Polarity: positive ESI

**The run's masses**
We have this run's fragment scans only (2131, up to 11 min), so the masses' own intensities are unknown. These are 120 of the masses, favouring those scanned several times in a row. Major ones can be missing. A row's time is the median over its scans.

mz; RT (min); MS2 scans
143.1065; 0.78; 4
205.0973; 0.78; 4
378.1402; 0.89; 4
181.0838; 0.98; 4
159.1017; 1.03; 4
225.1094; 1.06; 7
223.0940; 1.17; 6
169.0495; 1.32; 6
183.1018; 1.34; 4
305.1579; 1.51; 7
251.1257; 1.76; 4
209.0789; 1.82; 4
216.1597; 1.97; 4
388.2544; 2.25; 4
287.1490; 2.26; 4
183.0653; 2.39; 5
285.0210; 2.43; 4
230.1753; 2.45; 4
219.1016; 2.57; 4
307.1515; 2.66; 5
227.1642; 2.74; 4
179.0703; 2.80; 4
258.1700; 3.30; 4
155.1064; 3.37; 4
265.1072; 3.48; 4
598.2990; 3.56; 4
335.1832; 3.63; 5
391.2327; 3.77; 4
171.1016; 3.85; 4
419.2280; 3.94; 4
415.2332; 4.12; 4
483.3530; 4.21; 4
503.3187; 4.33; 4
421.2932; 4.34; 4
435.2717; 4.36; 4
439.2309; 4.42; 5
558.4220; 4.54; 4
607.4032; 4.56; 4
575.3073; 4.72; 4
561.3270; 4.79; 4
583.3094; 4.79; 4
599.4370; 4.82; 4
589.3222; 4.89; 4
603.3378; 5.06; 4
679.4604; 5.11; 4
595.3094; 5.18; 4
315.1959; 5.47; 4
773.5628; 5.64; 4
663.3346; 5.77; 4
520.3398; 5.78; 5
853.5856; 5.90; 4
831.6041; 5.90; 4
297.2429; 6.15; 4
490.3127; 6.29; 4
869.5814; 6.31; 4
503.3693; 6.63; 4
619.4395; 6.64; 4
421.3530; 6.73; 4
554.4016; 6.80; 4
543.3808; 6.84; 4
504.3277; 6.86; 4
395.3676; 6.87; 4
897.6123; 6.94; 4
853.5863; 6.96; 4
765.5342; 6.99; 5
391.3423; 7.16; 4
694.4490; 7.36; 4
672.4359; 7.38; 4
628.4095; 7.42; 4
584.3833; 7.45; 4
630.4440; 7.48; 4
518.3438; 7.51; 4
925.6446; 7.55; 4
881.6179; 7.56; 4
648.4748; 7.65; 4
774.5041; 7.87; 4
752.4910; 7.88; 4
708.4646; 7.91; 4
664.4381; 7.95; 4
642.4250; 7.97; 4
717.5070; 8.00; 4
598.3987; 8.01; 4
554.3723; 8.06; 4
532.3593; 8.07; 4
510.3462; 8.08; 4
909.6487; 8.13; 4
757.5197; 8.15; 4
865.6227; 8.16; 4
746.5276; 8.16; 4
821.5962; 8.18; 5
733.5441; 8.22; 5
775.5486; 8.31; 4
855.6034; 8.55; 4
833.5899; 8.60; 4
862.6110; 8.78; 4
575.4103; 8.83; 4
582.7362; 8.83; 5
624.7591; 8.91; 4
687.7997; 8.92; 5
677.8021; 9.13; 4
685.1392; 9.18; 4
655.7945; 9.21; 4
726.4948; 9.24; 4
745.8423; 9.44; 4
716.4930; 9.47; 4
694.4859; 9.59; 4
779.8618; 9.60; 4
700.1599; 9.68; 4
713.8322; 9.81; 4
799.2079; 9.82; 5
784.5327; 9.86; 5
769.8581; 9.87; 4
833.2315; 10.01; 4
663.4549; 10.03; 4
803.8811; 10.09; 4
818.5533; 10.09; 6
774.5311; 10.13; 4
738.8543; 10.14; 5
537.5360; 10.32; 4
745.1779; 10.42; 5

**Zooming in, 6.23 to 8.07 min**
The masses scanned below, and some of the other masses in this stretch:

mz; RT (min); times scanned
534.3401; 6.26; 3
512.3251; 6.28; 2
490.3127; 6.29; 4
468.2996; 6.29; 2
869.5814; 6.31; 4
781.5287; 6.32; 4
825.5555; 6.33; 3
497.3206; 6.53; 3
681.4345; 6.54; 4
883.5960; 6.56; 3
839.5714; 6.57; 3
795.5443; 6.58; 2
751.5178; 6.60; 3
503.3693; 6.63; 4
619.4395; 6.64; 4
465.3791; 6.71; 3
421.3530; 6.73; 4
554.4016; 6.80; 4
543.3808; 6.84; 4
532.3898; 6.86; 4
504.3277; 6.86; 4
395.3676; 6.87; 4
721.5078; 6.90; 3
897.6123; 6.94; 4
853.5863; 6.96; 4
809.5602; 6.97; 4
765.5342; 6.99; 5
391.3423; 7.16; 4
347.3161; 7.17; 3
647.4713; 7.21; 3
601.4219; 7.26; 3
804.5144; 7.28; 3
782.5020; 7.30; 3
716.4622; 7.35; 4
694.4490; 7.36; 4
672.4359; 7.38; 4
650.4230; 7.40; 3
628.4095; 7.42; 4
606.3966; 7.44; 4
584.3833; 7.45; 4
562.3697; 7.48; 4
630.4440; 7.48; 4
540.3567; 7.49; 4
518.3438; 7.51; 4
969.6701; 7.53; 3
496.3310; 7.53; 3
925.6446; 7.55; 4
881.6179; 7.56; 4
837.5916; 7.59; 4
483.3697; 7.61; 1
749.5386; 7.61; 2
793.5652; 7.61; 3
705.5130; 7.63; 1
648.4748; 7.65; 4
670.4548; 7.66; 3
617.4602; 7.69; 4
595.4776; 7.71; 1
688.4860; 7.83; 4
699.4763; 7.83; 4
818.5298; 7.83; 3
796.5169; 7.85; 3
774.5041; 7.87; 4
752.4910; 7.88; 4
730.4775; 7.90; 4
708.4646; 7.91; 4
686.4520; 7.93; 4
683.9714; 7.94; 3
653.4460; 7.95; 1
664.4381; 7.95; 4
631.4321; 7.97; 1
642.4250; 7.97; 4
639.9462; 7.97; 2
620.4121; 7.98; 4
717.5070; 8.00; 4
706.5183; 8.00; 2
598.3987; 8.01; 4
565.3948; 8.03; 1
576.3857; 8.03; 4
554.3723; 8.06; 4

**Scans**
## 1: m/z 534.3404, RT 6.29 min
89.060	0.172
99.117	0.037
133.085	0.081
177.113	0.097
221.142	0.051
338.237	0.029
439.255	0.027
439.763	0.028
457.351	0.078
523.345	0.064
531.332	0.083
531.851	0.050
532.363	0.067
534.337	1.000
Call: Low-mass fragments fit 99.117 C7H15+, 89.060 C4H9O2+. Commonly read as 89.060 (polyethylene glycol unit), though other structures fit.

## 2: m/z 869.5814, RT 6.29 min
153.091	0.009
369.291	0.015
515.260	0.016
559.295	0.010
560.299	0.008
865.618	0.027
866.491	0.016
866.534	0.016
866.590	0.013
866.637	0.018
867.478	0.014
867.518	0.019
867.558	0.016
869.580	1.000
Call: Ion formula probably C42H86NaO16+. Another ion of the same compound would help confirm this.

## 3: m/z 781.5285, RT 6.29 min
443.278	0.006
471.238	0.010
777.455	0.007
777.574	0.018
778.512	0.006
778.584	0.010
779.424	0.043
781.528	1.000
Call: Ion formula probably C38H78NaO14+. Another ion of the same compound would help confirm this.

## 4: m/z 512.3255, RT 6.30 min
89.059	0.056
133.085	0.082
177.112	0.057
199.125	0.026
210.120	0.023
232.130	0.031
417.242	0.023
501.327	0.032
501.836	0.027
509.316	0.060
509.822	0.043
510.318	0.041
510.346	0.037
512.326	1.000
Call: Low-mass fragments fit 89.059 C4H9O2+. Commonly read as 89.059 (polyethylene glycol unit), though other structures fit.

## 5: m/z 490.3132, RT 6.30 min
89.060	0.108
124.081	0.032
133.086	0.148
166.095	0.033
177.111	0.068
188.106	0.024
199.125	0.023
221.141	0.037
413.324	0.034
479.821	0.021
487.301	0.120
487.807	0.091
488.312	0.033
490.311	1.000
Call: Low-mass fragments fit 133.086 C6H13O3+, 89.060 C4H9O2+. Commonly read as 133.086 (polyethylene glycol unit), 89.060 (polyethylene glycol unit), though other structures fit.

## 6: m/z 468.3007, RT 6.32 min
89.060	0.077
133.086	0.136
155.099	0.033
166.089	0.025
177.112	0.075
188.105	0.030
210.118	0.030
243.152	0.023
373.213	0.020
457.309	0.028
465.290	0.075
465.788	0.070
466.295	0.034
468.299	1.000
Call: Low-mass fragments fit 89.060 C4H9O2+. Commonly read as 89.060 (polyethylene glycol unit), though other structures fit.

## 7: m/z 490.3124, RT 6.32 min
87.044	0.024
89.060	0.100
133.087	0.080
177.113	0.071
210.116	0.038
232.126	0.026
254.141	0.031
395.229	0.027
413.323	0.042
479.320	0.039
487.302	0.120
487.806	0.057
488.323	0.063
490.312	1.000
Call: Low-mass fragments fit 89.060 C4H9O2+, 87.044 C4H7O2+. Commonly read as 89.060 (polyethylene glycol unit), though other structures fit.

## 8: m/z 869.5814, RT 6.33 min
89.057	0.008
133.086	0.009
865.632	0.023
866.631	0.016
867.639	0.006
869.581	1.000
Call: Ion formula probably C42H86NaO16+. Another ion of the same compound would help confirm this.

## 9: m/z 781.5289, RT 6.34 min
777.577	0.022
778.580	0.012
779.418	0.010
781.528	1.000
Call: Ion formula probably C38H78NaO14+. Another ion of the same compound would help confirm this.

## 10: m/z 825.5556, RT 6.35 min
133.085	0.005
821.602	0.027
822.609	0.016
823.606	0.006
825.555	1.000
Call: Ion formula probably C40H82NaO15+. Another ion of the same compound would help confirm this.

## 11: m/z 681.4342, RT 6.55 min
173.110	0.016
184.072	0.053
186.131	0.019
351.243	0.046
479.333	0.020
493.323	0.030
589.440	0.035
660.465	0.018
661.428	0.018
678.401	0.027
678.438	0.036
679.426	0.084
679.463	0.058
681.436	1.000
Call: Losses from the precursor: HF to 661.428.

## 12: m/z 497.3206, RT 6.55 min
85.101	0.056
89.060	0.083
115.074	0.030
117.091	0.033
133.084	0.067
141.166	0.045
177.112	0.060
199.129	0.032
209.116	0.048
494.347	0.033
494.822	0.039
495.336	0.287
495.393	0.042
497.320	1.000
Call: Low-mass fragments fit 89.060 C4H9O2+, 85.101 C6H13+. Commonly read as 89.060 (polyethylene glycol unit), though other structures fit.

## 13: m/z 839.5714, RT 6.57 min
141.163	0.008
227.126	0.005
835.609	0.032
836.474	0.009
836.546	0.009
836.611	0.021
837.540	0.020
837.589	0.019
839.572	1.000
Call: Ion formula probably C41H84NaO15+. Another ion of the same compound would help confirm this.

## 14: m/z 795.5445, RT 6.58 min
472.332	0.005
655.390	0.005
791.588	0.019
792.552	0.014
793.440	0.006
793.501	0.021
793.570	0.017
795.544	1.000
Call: Ion formula probably C39H80NaO14+. Another ion of the same compound would help confirm this.

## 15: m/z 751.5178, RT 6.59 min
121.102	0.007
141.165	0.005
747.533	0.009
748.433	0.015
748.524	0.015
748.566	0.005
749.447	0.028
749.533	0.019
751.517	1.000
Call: Ion formula probably C37H76NaO13+. Another ion of the same compound would help confirm this.

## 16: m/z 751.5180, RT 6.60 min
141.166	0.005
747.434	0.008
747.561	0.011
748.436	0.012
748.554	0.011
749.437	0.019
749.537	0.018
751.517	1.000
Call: Composition C37H76NaO13+; not identified further. Another ion of the same compound would help confirm this.

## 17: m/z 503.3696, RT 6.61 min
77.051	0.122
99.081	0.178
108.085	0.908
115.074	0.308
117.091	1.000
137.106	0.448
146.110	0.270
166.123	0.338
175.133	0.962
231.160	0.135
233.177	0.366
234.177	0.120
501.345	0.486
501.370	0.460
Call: Low-mass fragments fit 166.123 C10H16NO+.

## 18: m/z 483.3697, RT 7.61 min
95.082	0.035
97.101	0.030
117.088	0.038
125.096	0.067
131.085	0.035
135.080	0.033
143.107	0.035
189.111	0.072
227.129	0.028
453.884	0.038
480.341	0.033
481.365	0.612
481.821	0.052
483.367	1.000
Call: Ion formula probably C28H51O6+. A better scan would help confirm this.

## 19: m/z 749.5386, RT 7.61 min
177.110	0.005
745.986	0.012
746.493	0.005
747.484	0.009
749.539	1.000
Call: Ion formula probably C38H78NaO12+. Another ion of the same compound would help confirm this.

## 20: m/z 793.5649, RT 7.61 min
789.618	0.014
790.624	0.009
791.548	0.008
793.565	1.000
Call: Ion formula probably C40H82NaO13+. Another ion of the same compound would help confirm this.

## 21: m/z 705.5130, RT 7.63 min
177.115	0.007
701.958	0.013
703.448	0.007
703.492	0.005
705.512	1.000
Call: Ion formula probably C36H74NaO11+. Another ion of the same compound would help confirm this.

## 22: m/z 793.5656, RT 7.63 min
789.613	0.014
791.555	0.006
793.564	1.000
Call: Ion formula probably C40H82NaO13+. Another ion of the same compound would help confirm this.

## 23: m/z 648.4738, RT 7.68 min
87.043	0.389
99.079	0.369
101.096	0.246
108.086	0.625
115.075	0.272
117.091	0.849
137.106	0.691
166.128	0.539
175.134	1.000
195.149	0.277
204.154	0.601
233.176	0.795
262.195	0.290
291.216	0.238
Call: Low-mass fragments fit 117.091 C6H13O2+, 101.096 C6H13O+.

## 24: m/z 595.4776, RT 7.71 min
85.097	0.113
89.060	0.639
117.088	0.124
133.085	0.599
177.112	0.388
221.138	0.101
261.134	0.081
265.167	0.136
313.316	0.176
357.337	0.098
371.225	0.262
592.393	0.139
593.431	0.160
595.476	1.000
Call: Likely formula C32H66O9 ([M+H]+, ion C32H67O9+). A better scan would help confirm this. Confidence 0.77.
Candidates for C32H66O9 [M+H]+, with the chance of each:
  CCCCCCCCCCCCCCCCOCCOCCOCCOCCOCCOCCOCCOCCO 0.34
  CC(C)(C)OCCCCCCCCCCCCCCOCCOCCOCCOCCOCCOCCOCCO 0.04
  CCCCCCCCCCCCCCCCC(O)COCCOCCOCCOCCOCCOCCOCCO 0.03
  something else 0.59

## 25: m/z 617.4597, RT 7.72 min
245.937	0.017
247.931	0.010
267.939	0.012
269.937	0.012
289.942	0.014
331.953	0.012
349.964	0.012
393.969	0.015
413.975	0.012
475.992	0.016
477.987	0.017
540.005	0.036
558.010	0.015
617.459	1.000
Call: Comes out with scan 24, and together they fit one molecule, C32H66O9, as [M+H]+ there and [M+Na]+ here. The ion is then C32H66NaO9+.

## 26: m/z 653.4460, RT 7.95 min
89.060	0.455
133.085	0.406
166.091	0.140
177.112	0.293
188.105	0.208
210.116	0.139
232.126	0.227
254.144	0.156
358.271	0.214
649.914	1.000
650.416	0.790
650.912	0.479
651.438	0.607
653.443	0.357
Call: Low-mass fragments fit 89.060 C4H9O2+. Commonly read as 89.060 (polyethylene glycol unit), though other structures fit.

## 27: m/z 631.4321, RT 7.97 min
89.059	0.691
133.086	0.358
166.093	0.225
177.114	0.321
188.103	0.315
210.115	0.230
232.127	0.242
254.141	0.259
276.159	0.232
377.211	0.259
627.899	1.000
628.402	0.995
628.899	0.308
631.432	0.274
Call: Low-mass fragments fit 133.086 C6H13O3+, 89.059 C4H9O2+. Commonly read as 133.086 (polyethylene glycol unit), 89.059 (polyethylene glycol unit), though other structures fit.

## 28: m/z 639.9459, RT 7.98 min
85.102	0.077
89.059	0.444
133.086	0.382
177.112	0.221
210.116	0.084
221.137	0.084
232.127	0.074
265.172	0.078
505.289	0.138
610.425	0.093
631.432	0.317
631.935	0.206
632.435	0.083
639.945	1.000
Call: Low-mass fragments fit 133.086 C6H13O3+, 89.059 C4H9O2+, 85.102 C6H13+. Commonly read as 133.086 (polyethylene glycol unit), 89.059 (polyethylene glycol unit), though other structures fit.

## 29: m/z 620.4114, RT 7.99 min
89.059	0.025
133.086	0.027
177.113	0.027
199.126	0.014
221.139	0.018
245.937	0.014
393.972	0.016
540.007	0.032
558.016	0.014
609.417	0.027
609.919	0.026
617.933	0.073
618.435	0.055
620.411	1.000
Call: Low-mass fragments fit 133.086 C6H13O3+, 89.059 C4H9O2+. Commonly read as 133.086 (polyethylene glycol unit), 89.059 (polyethylene glycol unit), though other structures fit.

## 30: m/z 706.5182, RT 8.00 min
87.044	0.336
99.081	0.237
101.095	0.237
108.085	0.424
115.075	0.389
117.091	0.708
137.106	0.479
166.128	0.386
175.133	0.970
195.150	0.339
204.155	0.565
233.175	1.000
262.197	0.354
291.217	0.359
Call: Low-mass fragments fit 99.081 C6H11O+, 87.044 C4H7O2+.

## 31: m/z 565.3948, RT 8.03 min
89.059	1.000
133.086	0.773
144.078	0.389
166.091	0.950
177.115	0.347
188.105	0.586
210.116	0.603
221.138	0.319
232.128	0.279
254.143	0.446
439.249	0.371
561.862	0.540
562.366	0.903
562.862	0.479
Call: Not annotated.

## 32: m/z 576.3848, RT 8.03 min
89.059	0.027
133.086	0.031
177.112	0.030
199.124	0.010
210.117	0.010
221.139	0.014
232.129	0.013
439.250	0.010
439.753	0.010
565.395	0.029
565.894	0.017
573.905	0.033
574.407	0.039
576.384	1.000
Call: Low-mass fragments fit 133.086 C6H13O3+, 89.059 C4H9O2+. Commonly read as 133.086 (polyethylene glycol unit), 89.059 (polyethylene glycol unit), though other structures fit.

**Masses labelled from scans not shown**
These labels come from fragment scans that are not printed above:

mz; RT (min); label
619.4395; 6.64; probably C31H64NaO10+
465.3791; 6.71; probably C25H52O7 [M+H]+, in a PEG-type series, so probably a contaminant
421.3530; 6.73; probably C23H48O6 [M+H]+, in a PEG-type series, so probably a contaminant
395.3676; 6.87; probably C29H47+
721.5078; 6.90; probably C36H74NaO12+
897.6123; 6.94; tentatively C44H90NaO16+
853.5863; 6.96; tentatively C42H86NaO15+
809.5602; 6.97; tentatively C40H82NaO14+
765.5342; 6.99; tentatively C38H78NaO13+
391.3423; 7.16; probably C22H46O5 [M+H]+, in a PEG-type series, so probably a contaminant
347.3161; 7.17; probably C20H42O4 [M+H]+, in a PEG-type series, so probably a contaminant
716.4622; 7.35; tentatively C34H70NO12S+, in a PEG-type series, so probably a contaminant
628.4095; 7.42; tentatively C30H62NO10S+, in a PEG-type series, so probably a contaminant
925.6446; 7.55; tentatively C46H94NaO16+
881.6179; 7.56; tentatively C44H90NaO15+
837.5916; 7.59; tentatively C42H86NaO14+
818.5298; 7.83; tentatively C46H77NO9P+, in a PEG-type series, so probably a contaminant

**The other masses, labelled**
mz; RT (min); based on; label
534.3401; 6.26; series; probably an ethoxylated polymer, one of a series 44.026 Da apart in neutral mass
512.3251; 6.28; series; probably an ethoxylated polymer, one of a series 44.026 Da apart in neutral mass
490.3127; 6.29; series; probably an ethoxylated polymer, one of a series 44.026 Da apart in neutral mass
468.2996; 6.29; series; probably an ethoxylated polymer, one of a series 44.026 Da apart in neutral mass
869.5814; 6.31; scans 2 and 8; tentatively C42H86NaO16+
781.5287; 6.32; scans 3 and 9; tentatively C38H78NaO14+
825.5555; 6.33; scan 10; tentatively C40H82NaO15+
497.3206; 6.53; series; probably an ethoxylated polymer, one of a series 44.026 Da apart in neutral mass
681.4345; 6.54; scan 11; unknown
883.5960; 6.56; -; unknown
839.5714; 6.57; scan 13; tentatively C41H84NaO15+
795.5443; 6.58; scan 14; tentatively C39H80NaO14+
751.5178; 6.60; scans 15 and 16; tentatively C37H76NaO13+
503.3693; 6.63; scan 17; unknown
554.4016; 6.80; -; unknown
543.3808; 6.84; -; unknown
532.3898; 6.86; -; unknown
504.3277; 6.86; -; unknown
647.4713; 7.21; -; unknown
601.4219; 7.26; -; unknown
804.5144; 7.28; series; probably an ethoxylated polymer, one of a series 44.026 Da apart in neutral mass
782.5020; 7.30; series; probably an ethoxylated polymer, one of a series 44.026 Da apart in neutral mass
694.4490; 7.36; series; probably an ethoxylated polymer, one of a series 44.026 Da apart in neutral mass
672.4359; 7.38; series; probably an ethoxylated polymer, one of a series 44.026 Da apart in neutral mass
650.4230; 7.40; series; probably an ethoxylated polymer, one of a series 44.026 Da apart in neutral mass
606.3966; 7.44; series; probably an ethoxylated polymer, one of a series 44.026 Da apart in neutral mass
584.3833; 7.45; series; probably an ethoxylated polymer, one of a series 44.026 Da apart in neutral mass
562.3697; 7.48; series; probably an ethoxylated polymer, one of a series 44.026 Da apart in neutral mass
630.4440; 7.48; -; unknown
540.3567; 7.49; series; probably an ethoxylated polymer, one of a series 44.026 Da apart in neutral mass
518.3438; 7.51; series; probably an ethoxylated polymer, one of a series 44.026 Da apart in neutral mass
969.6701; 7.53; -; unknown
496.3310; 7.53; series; probably an ethoxylated polymer, one of a series 44.026 Da apart in neutral mass
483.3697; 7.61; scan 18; tentatively C28H51O6+
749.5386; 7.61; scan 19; tentatively C38H78NaO12+
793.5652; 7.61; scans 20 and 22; tentatively C40H82NaO13+
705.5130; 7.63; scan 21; tentatively C36H74NaO11+
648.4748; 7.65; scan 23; unknown
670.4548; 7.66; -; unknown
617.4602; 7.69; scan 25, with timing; probably [M+Na]+ of the molecule that gives 595.4776 (C32H66O9)
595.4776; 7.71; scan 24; probably C32H66O9 [M+H]+
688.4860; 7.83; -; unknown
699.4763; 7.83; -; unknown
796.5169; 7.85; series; probably an ethoxylated polymer, one of a series 44.026 Da apart in neutral mass
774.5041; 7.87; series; probably an ethoxylated polymer, one of a series 44.026 Da apart in neutral mass
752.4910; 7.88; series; probably an ethoxylated polymer, one of a series 44.026 Da apart in neutral mass
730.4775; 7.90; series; probably an ethoxylated polymer, one of a series 44.026 Da apart in neutral mass
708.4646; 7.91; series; probably an ethoxylated polymer, one of a series 44.026 Da apart in neutral mass
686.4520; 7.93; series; probably an ethoxylated polymer, one of a series 44.026 Da apart in neutral mass
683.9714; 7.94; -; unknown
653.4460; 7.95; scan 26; unknown
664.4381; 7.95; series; probably an ethoxylated polymer, one of a series 44.026 Da apart in neutral mass
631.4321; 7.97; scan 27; unknown
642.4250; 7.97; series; probably an ethoxylated polymer, one of a series 44.026 Da apart in neutral mass
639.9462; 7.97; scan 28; unknown
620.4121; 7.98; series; probably an ethoxylated polymer, one of a series 44.026 Da apart in neutral mass
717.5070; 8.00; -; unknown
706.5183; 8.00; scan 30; unknown
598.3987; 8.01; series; probably an ethoxylated polymer, one of a series 44.026 Da apart in neutral mass
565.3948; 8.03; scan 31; unknown
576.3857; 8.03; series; probably an ethoxylated polymer, one of a series 44.026 Da apart in neutral mass
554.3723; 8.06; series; probably an ethoxylated polymer, one of a series 44.026 Da apart in neutral mass

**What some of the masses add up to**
- At 7.71 min, 2 masses probably come from one molecule, C32H66O9: 595.4776 [M+H]+ and 617.4602 [M+Na]+.